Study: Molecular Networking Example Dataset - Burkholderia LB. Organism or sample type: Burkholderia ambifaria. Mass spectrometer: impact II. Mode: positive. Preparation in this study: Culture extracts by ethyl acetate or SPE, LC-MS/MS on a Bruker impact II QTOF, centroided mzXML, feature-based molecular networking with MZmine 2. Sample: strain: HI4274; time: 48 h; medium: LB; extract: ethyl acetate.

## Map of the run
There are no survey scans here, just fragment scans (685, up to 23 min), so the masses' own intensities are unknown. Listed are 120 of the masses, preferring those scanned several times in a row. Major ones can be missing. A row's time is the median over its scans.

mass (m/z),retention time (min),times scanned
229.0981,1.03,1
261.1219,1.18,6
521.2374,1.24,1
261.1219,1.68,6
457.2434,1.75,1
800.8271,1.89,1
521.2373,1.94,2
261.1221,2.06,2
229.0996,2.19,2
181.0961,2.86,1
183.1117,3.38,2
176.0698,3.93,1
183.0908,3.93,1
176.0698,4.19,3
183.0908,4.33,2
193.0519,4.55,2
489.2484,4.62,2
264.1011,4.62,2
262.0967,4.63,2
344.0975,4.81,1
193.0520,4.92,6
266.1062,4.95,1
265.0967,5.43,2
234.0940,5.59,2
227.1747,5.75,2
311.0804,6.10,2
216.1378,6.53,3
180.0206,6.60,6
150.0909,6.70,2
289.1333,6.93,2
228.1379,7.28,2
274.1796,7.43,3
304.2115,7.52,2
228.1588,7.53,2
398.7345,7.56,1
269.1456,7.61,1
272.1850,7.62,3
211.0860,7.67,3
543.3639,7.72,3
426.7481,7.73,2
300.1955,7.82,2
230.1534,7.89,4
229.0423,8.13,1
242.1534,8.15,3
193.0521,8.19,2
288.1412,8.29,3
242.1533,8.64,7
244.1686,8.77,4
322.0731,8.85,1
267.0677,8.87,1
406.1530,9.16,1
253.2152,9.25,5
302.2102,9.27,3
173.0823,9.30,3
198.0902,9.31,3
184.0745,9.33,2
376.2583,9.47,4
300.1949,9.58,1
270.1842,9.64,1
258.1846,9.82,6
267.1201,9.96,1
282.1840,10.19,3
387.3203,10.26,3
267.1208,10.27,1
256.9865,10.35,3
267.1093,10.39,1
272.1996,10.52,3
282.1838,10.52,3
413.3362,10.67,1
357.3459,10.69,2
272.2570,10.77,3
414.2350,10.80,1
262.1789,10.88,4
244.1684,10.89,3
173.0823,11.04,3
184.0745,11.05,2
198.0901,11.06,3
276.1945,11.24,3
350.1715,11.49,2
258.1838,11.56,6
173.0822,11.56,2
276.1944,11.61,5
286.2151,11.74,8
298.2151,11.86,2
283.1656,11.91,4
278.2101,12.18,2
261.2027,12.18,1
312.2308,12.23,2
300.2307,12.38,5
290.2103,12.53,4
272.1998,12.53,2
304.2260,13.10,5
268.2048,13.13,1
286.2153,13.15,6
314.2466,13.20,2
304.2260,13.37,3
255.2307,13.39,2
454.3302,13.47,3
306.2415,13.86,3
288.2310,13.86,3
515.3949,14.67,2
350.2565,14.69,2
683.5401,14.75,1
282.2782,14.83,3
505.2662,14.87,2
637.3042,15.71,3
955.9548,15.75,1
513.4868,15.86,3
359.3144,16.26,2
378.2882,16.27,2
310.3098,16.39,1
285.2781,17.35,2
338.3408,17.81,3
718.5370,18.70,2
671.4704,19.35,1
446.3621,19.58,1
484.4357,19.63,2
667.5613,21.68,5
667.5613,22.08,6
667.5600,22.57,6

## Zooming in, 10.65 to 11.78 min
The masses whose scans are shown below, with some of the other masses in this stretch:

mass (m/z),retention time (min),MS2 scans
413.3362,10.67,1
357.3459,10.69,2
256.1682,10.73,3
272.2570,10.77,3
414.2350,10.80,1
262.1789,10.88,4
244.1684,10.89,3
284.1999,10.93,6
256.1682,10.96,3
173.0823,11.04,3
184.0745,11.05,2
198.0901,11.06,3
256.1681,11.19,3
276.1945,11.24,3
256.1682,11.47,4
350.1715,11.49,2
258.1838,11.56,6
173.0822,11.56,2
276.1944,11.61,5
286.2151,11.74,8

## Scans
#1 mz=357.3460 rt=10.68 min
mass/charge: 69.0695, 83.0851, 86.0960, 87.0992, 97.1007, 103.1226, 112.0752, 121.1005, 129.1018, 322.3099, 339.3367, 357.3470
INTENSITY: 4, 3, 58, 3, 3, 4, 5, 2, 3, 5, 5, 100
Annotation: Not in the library, but it fragments like 3-hydroxytetradecanoyl cadaverine (CCCCCCCCCCCC(O)CC(=O)NCCCCCN) offset by +28.0313 = +C2H4. 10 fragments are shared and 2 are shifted. So [M+H]+ of C21H44N2O2. Most simply C2H4 more (chain two carbons longer, or two methyls), position undetermined. Treat the relationship as a lead only.
Peak assignments: 357.3470 = C21H45N2O2+ (precursor) | 322.3099 = C21H40NO+ | 129.1018 = C6H13N2O+ | 121.1005 = C9H13+ | 112.0752 = C6H10NO+ | 103.1226 = C5H15N2+ | 97.1007 = C7H13+ | 86.0960 = C5H12N+ | 83.0851 = C6H11+ | 69.0695 = C5H9+

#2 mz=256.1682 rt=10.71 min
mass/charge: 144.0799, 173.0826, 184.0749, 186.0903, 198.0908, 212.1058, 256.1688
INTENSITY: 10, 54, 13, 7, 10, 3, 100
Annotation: Level 2: 2-(2-Heptenyl)-3-methyl-4-quinolinol | C17H21NO | [M+H]+ | C(=CCc1[nH]c2ccccc2c(=O)c1C)CCCC No standard was run, so an isomer is possible. (Organoheterocyclic compounds / Quinolines and derivatives).
Peak assignments: 256.1688 = C17H22NO+ (precursor) | 212.1058 = C14H14NO+ | 198.0908 = C13H12NO+ (piece *C=CCc1[nH]c2ccccc2c(=O)c1C) | 186.0903 = C12H12NO+ | 184.0749 = C12H10NO+ | 144.0799 = C10H10N+

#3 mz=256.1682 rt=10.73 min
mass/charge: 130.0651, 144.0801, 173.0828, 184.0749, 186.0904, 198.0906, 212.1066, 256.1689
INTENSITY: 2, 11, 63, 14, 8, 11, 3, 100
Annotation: Level 2: 2-(2-Heptenyl)-3-methyl-4-quinolinol | C17H21NO | [M+H]+ | CCCCC=CCc1[nH]c2ccccc2c(=O)c1C A positional isomer or stereoisomer could give the same spectrum. Class: Organoheterocyclic compounds / Quinolines and derivatives.
Peak assignments: 256.1689 = C17H22NO+ (precursor) | 212.1066 = C14H14NO+ | 198.0906 = C13H12NO+ (piece *C=CCc1[nH]c2ccccc2c(=O)c1C) | 186.0904 = C12H12NO+ | 184.0749 = C12H10NO+ | 144.0801 = C10H10N+ | 130.0651 = C9H8N+

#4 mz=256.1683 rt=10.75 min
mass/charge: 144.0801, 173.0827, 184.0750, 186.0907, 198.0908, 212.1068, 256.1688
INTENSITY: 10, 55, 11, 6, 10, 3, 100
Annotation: Level 3: C17H21NO | [M+H]+ | 2-(2-Heptenyl)-3-methyl-4-quinolinol or isomer | CCCCC=CCc1[nH]c2ccccc2c(=O)c1C.
Peak assignments: 256.1688 = C17H22NO+ (precursor) | 212.1068 = C14H14NO+ | 198.0908 = C13H12NO+ | 186.0907 = C12H12NO+ | 184.0750 = C12H10NO+ | 144.0801 = C10H10N+

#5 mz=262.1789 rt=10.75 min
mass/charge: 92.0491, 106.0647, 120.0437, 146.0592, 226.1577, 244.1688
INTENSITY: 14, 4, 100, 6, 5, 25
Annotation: Ion formula C16H24NO2+; adduct and structure open. Confidence 0.99.
Peak assignments: 244.1688 = C16H22NO+ | 226.1577 = C16H20N+ | 146.0592 = C9H8NO+ | 120.0437 = C7H6NO+ | 92.0491 = C6H6N+

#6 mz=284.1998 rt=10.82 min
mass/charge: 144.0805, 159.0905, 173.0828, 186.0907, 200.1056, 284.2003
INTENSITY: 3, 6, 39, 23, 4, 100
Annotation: Likely formula C19H25NO ([M+H]+, ion C19H26NO+). Confidence 0.97.
Structure candidates for C19H25NO [M+H]+, most likely first: 3-methyl-2-[(E)-non-2-enyl]-1H-quinolin-4-one, CCCCCCC=CCc1[nH]c2ccccc2c(=O)c1C (0.48) | other (0.52)
Peak assignments: 284.2003 = C19H26NO+ (precursor) | 200.1056 = C13H14NO+ | 186.0907 = C12H12NO+ | 144.0805 = C10H10N+

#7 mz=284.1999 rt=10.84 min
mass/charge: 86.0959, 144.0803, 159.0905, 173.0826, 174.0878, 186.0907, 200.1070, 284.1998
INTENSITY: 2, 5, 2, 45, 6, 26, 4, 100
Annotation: Likely formula C19H25NO ([M+H]+, ion C19H26NO+). Confidence 0.97. Likely class: Quinolines and derivatives.
Structure candidates for C19H25NO [M+H]+, most likely first: 3-methyl-2-[(E)-non-2-enyl]-1H-quinolin-4-one, CCCCCCC=CCc1[nH]c2ccccc2c(=O)c1C (0.48) | other (0.52)
Peak assignments: 284.1998 = C19H26NO+ (precursor) | 200.1070 = C13H14NO+ | 186.0907 = C12H12NO+ | 144.0803 = C10H10N+

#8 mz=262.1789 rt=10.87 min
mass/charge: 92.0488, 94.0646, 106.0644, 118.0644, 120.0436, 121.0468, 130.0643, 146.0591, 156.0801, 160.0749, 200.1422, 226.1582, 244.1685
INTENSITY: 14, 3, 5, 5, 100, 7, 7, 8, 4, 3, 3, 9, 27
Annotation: Ion formula C16H24NO2+; adduct and structure open. Confidence 0.99.
Peak assignments: 244.1685 = C16H22NO+ | 226.1582 = C16H20N+ | 146.0591 = C9H8NO+ | 130.0643 = C9H8N+ | 120.0436 = C7H6NO+ | 118.0644 = C8H8N+ | 106.0644 = C7H8N+ | 92.0488 = C6H6N+

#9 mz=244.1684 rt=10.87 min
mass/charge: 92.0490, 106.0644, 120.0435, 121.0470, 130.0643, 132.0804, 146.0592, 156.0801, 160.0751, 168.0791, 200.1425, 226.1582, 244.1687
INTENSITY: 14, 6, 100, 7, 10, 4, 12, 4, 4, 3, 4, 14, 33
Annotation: Ion formula C16H22NO+; adduct and structure open. Confidence 1.00.
Peak assignments: 244.1687 = C16H22NO+ (precursor) | 226.1582 = C16H20N+ | 200.1425 = C14H18N+ | 160.0751 = C10H10NO+ | 146.0592 = C9H8NO+ | 132.0804 = C9H10N+ | 130.0643 = C9H8N+ | 120.0435 = C7H6NO+ | 106.0644 = C7H8N+ | 92.0490 = C6H6N+

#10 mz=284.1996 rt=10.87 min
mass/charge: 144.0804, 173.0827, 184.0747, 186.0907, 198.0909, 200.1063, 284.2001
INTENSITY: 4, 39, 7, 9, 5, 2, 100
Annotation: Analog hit: Schinifoline | CCCCCCCc1cc(=O)c2ccccc2n1C | [M+H]+ | delta +26.0157 | +C2H2. (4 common, 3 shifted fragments) Formula C19H25NO, [M+H]+. Likely change: C2H2 more (two carbons and a double bond). The scaffold is a hypothesis.
Peak assignments: 284.2001 = C19H26NO+ (precursor) | 200.1063 = C13H14NO+ | 198.0909 = C13H12NO+ | 186.0907 = C12H12NO+ | 184.0747 = C12H10NO+ | 144.0804 = C10H10N+

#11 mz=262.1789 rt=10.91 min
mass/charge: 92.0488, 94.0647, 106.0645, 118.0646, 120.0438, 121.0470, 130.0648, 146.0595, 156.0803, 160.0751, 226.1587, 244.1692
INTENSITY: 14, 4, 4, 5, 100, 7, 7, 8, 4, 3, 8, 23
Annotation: Ion formula C16H24NO2+; adduct and structure open. Confidence 0.99.
Peak assignments: 244.1692 = C16H22NO+ | 226.1587 = C16H20N+ | 146.0595 = C9H8NO+ | 130.0648 = C9H8N+ | 120.0438 = C7H6NO+ | 118.0646 = C8H8N+ | 106.0645 = C7H8N+ | 92.0488 = C6H6N+

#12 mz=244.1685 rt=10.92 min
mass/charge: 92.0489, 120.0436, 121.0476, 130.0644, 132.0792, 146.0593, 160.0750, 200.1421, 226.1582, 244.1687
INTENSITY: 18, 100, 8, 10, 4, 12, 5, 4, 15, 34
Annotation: Ion formula C16H22NO+; adduct and structure open. Confidence 1.00.
Peak assignments: 244.1687 = C16H22NO+ (precursor) | 226.1582 = C16H20N+ | 160.0750 = C10H10NO+ | 146.0593 = C9H8NO+ | 130.0644 = C9H8N+ | 120.0436 = C7H6NO+ | 92.0489 = C6H6N+

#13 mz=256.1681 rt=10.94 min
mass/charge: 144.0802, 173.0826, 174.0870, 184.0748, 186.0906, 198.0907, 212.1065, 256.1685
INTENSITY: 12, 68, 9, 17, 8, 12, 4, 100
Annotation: Putatively 2-(2-Heptenyl)-3-methyl-4-quinolinol (C17H21NO, [M+H]+): CCCCC=CCc1[nH]c2ccccc2c(=O)c1C.
Peak assignments: 256.1685 = C17H22NO+ (precursor) | 212.1065 = C14H14NO+ | 198.0907 = C13H12NO+ (piece *C=CCc1[nH]c2ccccc2c(=O)c1C) | 186.0906 = C12H12NO+ | 184.0748 = C12H10NO+ | 144.0802 = C10H10N+

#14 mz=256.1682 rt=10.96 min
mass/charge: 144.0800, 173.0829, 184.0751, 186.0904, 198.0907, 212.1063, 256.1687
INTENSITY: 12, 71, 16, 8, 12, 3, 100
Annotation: Formula C17H21NO, ion [M+H]+. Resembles 2-(2-Heptenyl)-3-methyl-4-quinolinol (CCCCC=CCc1[nH]c2ccccc2c(=O)c1C) but not peak for peak; possibly an isomer.
Peak assignments: 256.1687 = C17H22NO+ (precursor) | 212.1063 = C14H14NO+ | 198.0907 = C13H12NO+ | 186.0904 = C12H12NO+ | 184.0751 = C12H10NO+ | 144.0800 = C10H10N+

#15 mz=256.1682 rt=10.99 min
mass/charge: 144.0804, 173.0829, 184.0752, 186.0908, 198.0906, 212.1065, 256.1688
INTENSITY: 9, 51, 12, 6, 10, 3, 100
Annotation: [M+H]+ of C17H21NO. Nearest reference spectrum 2-(2-Heptenyl)-3-methyl-4-quinolinol, CCCCC=CCc1[nH]c2ccccc2c(=O)c1C; the fit is partial, so an isomer is as likely. Class: Quinolines and derivatives.
Peak assignments: 256.1688 = C17H22NO+ (precursor) | 212.1065 = C14H14NO+ | 198.0906 = C13H12NO+ | 186.0908 = C12H12NO+ | 184.0752 = C12H10NO+ | 144.0804 = C10H10N+

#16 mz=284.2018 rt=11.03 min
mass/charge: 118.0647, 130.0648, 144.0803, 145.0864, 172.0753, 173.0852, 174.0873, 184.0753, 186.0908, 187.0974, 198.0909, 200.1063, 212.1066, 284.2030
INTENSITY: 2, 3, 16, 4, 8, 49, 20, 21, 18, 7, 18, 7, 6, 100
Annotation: Fragments with one fitting formula: 144.0803 C10H10N+, 130.0648 C9H8N+.

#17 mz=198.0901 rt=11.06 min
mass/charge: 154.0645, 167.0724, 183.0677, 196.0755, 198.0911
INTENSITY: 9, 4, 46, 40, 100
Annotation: Likely formula C13H11NO ([M+H]+, ion C13H12NO+). Confidence 0.86.
Peak assignments: 198.0911 = C13H12NO+ (precursor) | 154.0645 = C11H8N+

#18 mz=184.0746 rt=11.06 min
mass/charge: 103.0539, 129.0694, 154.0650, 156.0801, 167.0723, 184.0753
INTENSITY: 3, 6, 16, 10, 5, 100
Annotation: Likely formula C12H9NO ([M+H]+, ion C12H10NO+). Confidence 0.98.
Peak assignments: 184.0753 = C12H10NO+ (precursor) | 156.0801 = C11H10N+ | 154.0650 = C11H8N+ | 129.0694 = C10H9+ | 103.0539 = C8H7+

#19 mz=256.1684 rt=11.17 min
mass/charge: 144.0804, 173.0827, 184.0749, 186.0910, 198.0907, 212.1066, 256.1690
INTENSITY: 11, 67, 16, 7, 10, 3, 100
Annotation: [M+H]+ of C17H21NO. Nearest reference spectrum 2-(2-Heptenyl)-3-methyl-4-quinolinol, CCCCC=CCc1[nH]c2ccccc2c(=O)c1C; the fit is partial, so an isomer is as likely. Compound class: Organoheterocyclic compounds / Quinolines and derivatives.
Peak assignments: 256.1690 = C17H22NO+ (precursor) | 212.1066 = C14H14NO+ | 198.0907 = C13H12NO+ | 186.0910 = C12H12NO+ | 184.0749 = C12H10NO+ | 144.0804 = C10H10N+

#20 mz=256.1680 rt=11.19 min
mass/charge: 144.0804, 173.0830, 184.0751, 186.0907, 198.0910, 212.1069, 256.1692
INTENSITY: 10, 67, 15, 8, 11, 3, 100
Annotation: Level 3: C17H21NO | [M+H]+ | 2-(2-Heptenyl)-3-methyl-4-quinolinol or isomer | CCCCC=CCc1[nH]c2ccccc2c(=O)c1C. Belongs to Organoheterocyclic compounds > Quinolines and derivatives.
Peak assignments: 256.1692 = C17H22NO+ (precursor) | 212.1069 = C14H14NO+ | 198.0910 = C13H12NO+ | 186.0907 = C12H12NO+ | 184.0751 = C12H10NO+ | 144.0804 = C10H10N+

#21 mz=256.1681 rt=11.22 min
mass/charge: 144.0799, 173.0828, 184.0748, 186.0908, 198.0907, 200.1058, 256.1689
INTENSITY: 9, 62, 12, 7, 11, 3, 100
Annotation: C17H21NO, [M+H]+: 2-(2-Heptenyl)-3-methyl-4-quinolinol or an isomer (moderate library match). c1ccc2[nH]c(CC=CCCCC)c(C)c(=O)c2c1. Class: Organoheterocyclic compounds > Quinolines and derivatives.
Peak assignments: 256.1689 = C17H22NO+ (precursor) | 200.1058 = C13H14NO+ | 198.0907 = C13H12NO+ | 186.0908 = C12H12NO+ | 184.0748 = C12H10NO+ | 144.0799 = C10H10N+

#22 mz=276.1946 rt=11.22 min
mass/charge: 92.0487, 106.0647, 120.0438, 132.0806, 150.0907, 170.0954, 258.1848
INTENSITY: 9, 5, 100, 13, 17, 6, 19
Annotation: Likely formula C17H25NO2 ([M+H]+, ion C17H26NO2+). Confidence 0.94.
Peak assignments: 258.1848 = C17H24NO+ | 150.0907 = C9H12NO+ | 132.0806 = C9H10N+ | 120.0438 = C7H6NO+ | 106.0647 = C7H8N+ | 92.0487 = C6H6N+

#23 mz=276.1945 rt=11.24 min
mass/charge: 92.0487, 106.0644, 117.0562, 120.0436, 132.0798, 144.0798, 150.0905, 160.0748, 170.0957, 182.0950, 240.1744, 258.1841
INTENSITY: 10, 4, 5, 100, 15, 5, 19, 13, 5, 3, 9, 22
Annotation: Likely formula C17H25NO2 ([M+H]+, ion C17H26NO2+). Confidence 0.96.
Peak assignments: 258.1841 = C17H24NO+ | 240.1744 = C17H22N+ | 160.0748 = C10H10NO+ | 150.0905 = C9H12NO+ | 144.0798 = C10H10N+ | 132.0798 = C9H10N+ | 120.0436 = C7H6NO+ | 106.0644 = C7H8N+ | 92.0487 = C6H6N+

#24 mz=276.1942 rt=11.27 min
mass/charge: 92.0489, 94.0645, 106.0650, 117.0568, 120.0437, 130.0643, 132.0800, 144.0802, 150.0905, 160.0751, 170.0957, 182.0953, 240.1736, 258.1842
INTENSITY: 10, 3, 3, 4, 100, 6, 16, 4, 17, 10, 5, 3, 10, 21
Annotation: Likely formula C17H25NO2 ([M+H]+, ion C17H26NO2+). Confidence 0.97.
Peak assignments: 258.1842 = C17H24NO+ | 240.1736 = C17H22N+ | 160.0751 = C10H10NO+ | 150.0905 = C9H12NO+ | 144.0802 = C10H10N+ | 132.0800 = C9H10N+ | 130.0643 = C9H8N+ | 120.0437 = C7H6NO+ | 92.0489 = C6H6N+

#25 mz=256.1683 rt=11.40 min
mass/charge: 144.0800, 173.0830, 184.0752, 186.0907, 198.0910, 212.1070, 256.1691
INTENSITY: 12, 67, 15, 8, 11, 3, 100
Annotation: [M+H]+ of C17H21NO. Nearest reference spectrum 2-(2-Heptenyl)-3-methyl-4-quinolinol, CCCCC=CCc1[nH]c2ccccc2c(=O)c1C; the fit is partial, so an isomer is as likely. Belongs to Organoheterocyclic compounds > Quinolines and derivatives.
Peak assignments: 256.1691 = C17H22NO+ (precursor) | 212.1070 = C14H14NO+ | 198.0910 = C13H12NO+ | 186.0907 = C12H12NO+ | 184.0752 = C12H10NO+ | 144.0800 = C10H10N+

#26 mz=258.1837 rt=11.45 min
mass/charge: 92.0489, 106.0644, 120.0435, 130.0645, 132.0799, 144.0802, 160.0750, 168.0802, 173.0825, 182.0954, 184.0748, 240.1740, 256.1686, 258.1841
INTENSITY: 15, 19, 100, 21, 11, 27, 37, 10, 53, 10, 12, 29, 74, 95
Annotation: Ion formula C17H24NO+; adduct and structure open. Confidence 0.91.
Peak assignments: 258.1841 = C17H24NO+ (precursor) | 240.1740 = C17H22N+ | 160.0750 = C10H10NO+ | 144.0802 = C10H10N+ | 132.0799 = C9H10N+ | 130.0645 = C9H8N+ | 120.0435 = C7H6NO+ | 106.0644 = C7H8N+ | 92.0489 = C6H6N+

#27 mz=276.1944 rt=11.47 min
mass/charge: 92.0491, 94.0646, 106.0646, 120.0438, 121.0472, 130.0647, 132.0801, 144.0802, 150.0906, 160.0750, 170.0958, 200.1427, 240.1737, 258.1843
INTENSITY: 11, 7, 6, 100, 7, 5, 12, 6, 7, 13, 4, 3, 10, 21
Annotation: Likely formula C17H25NO2 ([M+H]+, ion C17H26NO2+). Confidence 0.97.
Peak assignments: 258.1843 = C17H24NO+ | 240.1737 = C17H22N+ | 160.0750 = C10H10NO+ | 150.0906 = C9H12NO+ | 144.0802 = C10H10N+ | 132.0801 = C9H10N+ | 130.0647 = C9H8N+ | 120.0438 = C7H6NO+ | 106.0646 = C7H8N+ | 94.0646 = C6H8N+ | 92.0491 = C6H6N+

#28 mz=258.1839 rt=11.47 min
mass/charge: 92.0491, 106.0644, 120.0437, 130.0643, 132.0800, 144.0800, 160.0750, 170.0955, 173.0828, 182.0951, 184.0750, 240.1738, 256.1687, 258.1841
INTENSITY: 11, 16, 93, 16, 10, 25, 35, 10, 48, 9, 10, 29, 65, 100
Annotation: Appears at about the same time as scan 27, and together they fit one molecule, C17H25NO2, as [M+H]+ there and [M+H-H2O]+ here. The ion is then C17H24NO+.
Peak assignments: 258.1841 = C17H24NO+ (precursor) | 240.1738 = C17H22N+ | 170.0955 = C12H12N+ | 160.0750 = C10H10NO+ | 144.0800 = C10H10N+ | 132.0800 = C9H10N+ | 130.0643 = C9H8N+ | 120.0437 = C7H6NO+ | 106.0644 = C7H8N+ | 92.0491 = C6H6N+

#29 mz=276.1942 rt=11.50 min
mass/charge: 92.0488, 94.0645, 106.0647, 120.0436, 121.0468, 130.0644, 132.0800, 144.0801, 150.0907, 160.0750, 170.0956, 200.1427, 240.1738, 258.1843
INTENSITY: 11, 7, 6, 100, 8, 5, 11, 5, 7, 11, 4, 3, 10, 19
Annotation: Likely formula C17H25NO2 ([M+H]+, ion C17H26NO2+). Confidence 0.97.
Peak assignments: 258.1843 = C17H24NO+ | 240.1738 = C17H22N+ | 160.0750 = C10H10NO+ | 150.0907 = C9H12NO+ | 144.0801 = C10H10N+ | 132.0800 = C9H10N+ | 130.0644 = C9H8N+ | 120.0436 = C7H6NO+ | 106.0647 = C7H8N+ | 94.0645 = C6H8N+ | 92.0488 = C6H6N+

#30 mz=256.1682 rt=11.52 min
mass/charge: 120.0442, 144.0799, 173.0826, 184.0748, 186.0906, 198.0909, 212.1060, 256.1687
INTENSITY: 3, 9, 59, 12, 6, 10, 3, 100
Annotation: Formula C17H21NO, ion [M+H]+. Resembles 2-(2-Heptenyl)-3-methyl-4-quinolinol (CCCCC=CCc1[nH]c2ccccc2c(=O)c1C) but not peak for peak; possibly an isomer.
Peak assignments: 256.1687 = C17H22NO+ (precursor) | 212.1060 = C14H14NO+ | 198.0909 = C13H12NO+ | 186.0906 = C12H12NO+ | 184.0748 = C12H10NO+ | 144.0799 = C10H10N+

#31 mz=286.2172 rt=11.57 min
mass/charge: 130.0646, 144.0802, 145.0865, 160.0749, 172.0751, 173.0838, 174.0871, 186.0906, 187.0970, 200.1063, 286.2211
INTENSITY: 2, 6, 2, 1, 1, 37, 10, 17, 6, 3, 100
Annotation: Formula candidates: C19H28NO+ 0.69. The first would be C19H27NO as [M+H]+. Assuming C19H28NO+: fragment formulas: 200.1063 C13H14NO+, 186.0906 C12H12NO+, 144.0802 C10H10N+, 130.0646 C9H8N+.

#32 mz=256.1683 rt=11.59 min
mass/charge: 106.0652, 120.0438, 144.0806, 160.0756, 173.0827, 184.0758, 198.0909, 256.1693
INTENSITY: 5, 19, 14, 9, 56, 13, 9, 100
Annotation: Ion formula C17H22NO+; adduct and structure open. Confidence 1.00. Likely class: Quinolines and derivatives.
Peak assignments: 256.1693 = C17H22NO+ (precursor) | 198.0909 = C13H12NO+ | 184.0758 = C12H10NO+ | 160.0756 = C10H10NO+ | 144.0806 = C10H10N+ | 120.0438 = C7H6NO+ | 106.0652 = C7H8N+

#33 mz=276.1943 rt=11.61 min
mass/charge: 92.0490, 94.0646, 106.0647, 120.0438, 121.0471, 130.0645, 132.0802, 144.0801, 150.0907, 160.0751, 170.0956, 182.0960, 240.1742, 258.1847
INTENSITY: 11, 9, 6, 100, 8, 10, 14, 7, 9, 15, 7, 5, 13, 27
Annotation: Likely formula C17H25NO2 ([M+H]+, ion C17H26NO2+). Confidence 0.97.
Peak assignments: 258.1847 = C17H24NO+ | 240.1742 = C17H22N+ | 160.0751 = C10H10NO+ | 150.0907 = C9H12NO+ | 144.0801 = C10H10N+ | 132.0802 = C9H10N+ | 130.0645 = C9H8N+ | 120.0438 = C7H6NO+ | 106.0647 = C7H8N+ | 94.0646 = C6H8N+ | 92.0490 = C6H6N+

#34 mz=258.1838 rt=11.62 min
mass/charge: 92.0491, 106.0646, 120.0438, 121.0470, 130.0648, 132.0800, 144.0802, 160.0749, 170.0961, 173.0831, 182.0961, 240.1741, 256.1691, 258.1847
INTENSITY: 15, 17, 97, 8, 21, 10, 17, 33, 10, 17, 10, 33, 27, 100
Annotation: Comes out with scan 27, and the two masses fit one molecule, C17H25NO2, as [M+H]+ there and [M+H-H2O]+ here. The ion is then C17H24NO+.
Peak assignments: 258.1847 = C17H24NO+ (precursor) | 240.1741 = C17H22N+ | 170.0961 = C12H12N+ | 160.0749 = C10H10NO+ | 144.0802 = C10H10N+ | 132.0800 = C9H10N+ | 130.0648 = C9H8N+ | 120.0438 = C7H6NO+ | 106.0646 = C7H8N+ | 92.0491 = C6H6N+

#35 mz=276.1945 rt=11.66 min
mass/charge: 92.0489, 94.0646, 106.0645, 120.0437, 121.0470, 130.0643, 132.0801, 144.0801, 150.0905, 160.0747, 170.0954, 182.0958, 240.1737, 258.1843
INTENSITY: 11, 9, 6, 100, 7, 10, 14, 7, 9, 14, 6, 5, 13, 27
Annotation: Likely formula C17H25NO2 ([M+H]+, ion C17H26NO2+). Confidence 0.97.
Peak assignments: 258.1843 = C17H24NO+ | 240.1737 = C17H22N+ | 160.0747 = C10H10NO+ | 150.0905 = C9H12NO+ | 144.0801 = C10H10N+ | 132.0801 = C9H10N+ | 130.0643 = C9H8N+ | 120.0437 = C7H6NO+ | 106.0645 = C7H8N+ | 94.0646 = C6H8N+ | 92.0489 = C6H6N+

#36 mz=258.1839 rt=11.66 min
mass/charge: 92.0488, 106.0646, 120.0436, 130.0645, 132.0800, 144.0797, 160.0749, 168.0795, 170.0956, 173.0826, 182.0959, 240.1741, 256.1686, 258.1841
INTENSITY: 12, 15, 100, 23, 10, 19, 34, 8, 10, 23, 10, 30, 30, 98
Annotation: Comes out with scan 27, and together they fit one molecule, C17H25NO2, as [M+H]+ there and [M+H-H2O]+ here. The ion is then C17H24NO+.
Peak assignments: 258.1841 = C17H24NO+ (precursor) | 240.1741 = C17H22N+ | 170.0956 = C12H12N+ | 160.0749 = C10H10NO+ | 144.0797 = C10H10N+ | 132.0800 = C9H10N+ | 130.0645 = C9H8N+ | 120.0436 = C7H6NO+ | 106.0646 = C7H8N+ | 92.0488 = C6H6N+

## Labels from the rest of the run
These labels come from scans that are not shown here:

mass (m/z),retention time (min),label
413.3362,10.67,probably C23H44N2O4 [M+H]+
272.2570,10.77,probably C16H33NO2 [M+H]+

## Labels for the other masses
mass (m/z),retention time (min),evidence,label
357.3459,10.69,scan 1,probably C21H44N2O2 [M+H]+
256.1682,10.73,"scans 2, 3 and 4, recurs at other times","putatively 2-(2-Heptenyl)-3-methyl-4-quinolinol, C17H21NO [M+H]+ (perhaps background, or a peak's tail)"
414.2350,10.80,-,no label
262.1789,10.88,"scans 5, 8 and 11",C16H24NO2+
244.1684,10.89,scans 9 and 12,C16H22NO+
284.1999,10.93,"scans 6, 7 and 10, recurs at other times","probably C19H25NO [M+H]+ (perhaps background, or a peak's tail)"
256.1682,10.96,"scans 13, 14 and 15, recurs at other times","putatively 2-(2-Heptenyl)-3-methyl-4-quinolinol, C17H21NO [M+H]+ (perhaps background, or a peak's tail)"
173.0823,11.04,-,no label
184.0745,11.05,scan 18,probably C12H9NO [M+H]+
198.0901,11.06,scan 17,probably C13H11NO [M+H]+
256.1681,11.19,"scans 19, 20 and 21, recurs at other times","tentatively 2-(2-Heptenyl)-3-methyl-4-quinolinol or an isomer, C17H21NO [M+H]+ (perhaps background, or a peak's tail)"
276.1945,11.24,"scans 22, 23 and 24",probably C17H25NO2 [M+H]+
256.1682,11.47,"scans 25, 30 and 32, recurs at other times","tentatively 2-(2-Heptenyl)-3-methyl-4-quinolinol or an isomer, C17H21NO [M+H]+ (perhaps background, or a peak's tail)"
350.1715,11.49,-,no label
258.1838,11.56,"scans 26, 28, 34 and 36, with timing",probably [M+H-H2O]+ of the molecule that gives 276.1944 (C17H25NO2)
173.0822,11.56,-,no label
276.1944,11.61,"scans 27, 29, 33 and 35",probably C17H25NO2 [M+H]+
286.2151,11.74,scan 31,no label

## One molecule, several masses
- At 11.61 min, 2 masses probably come from one molecule, C17H25NO2: 276.1944 [M+H]+ and 258.1838 [M+H-H2O]+.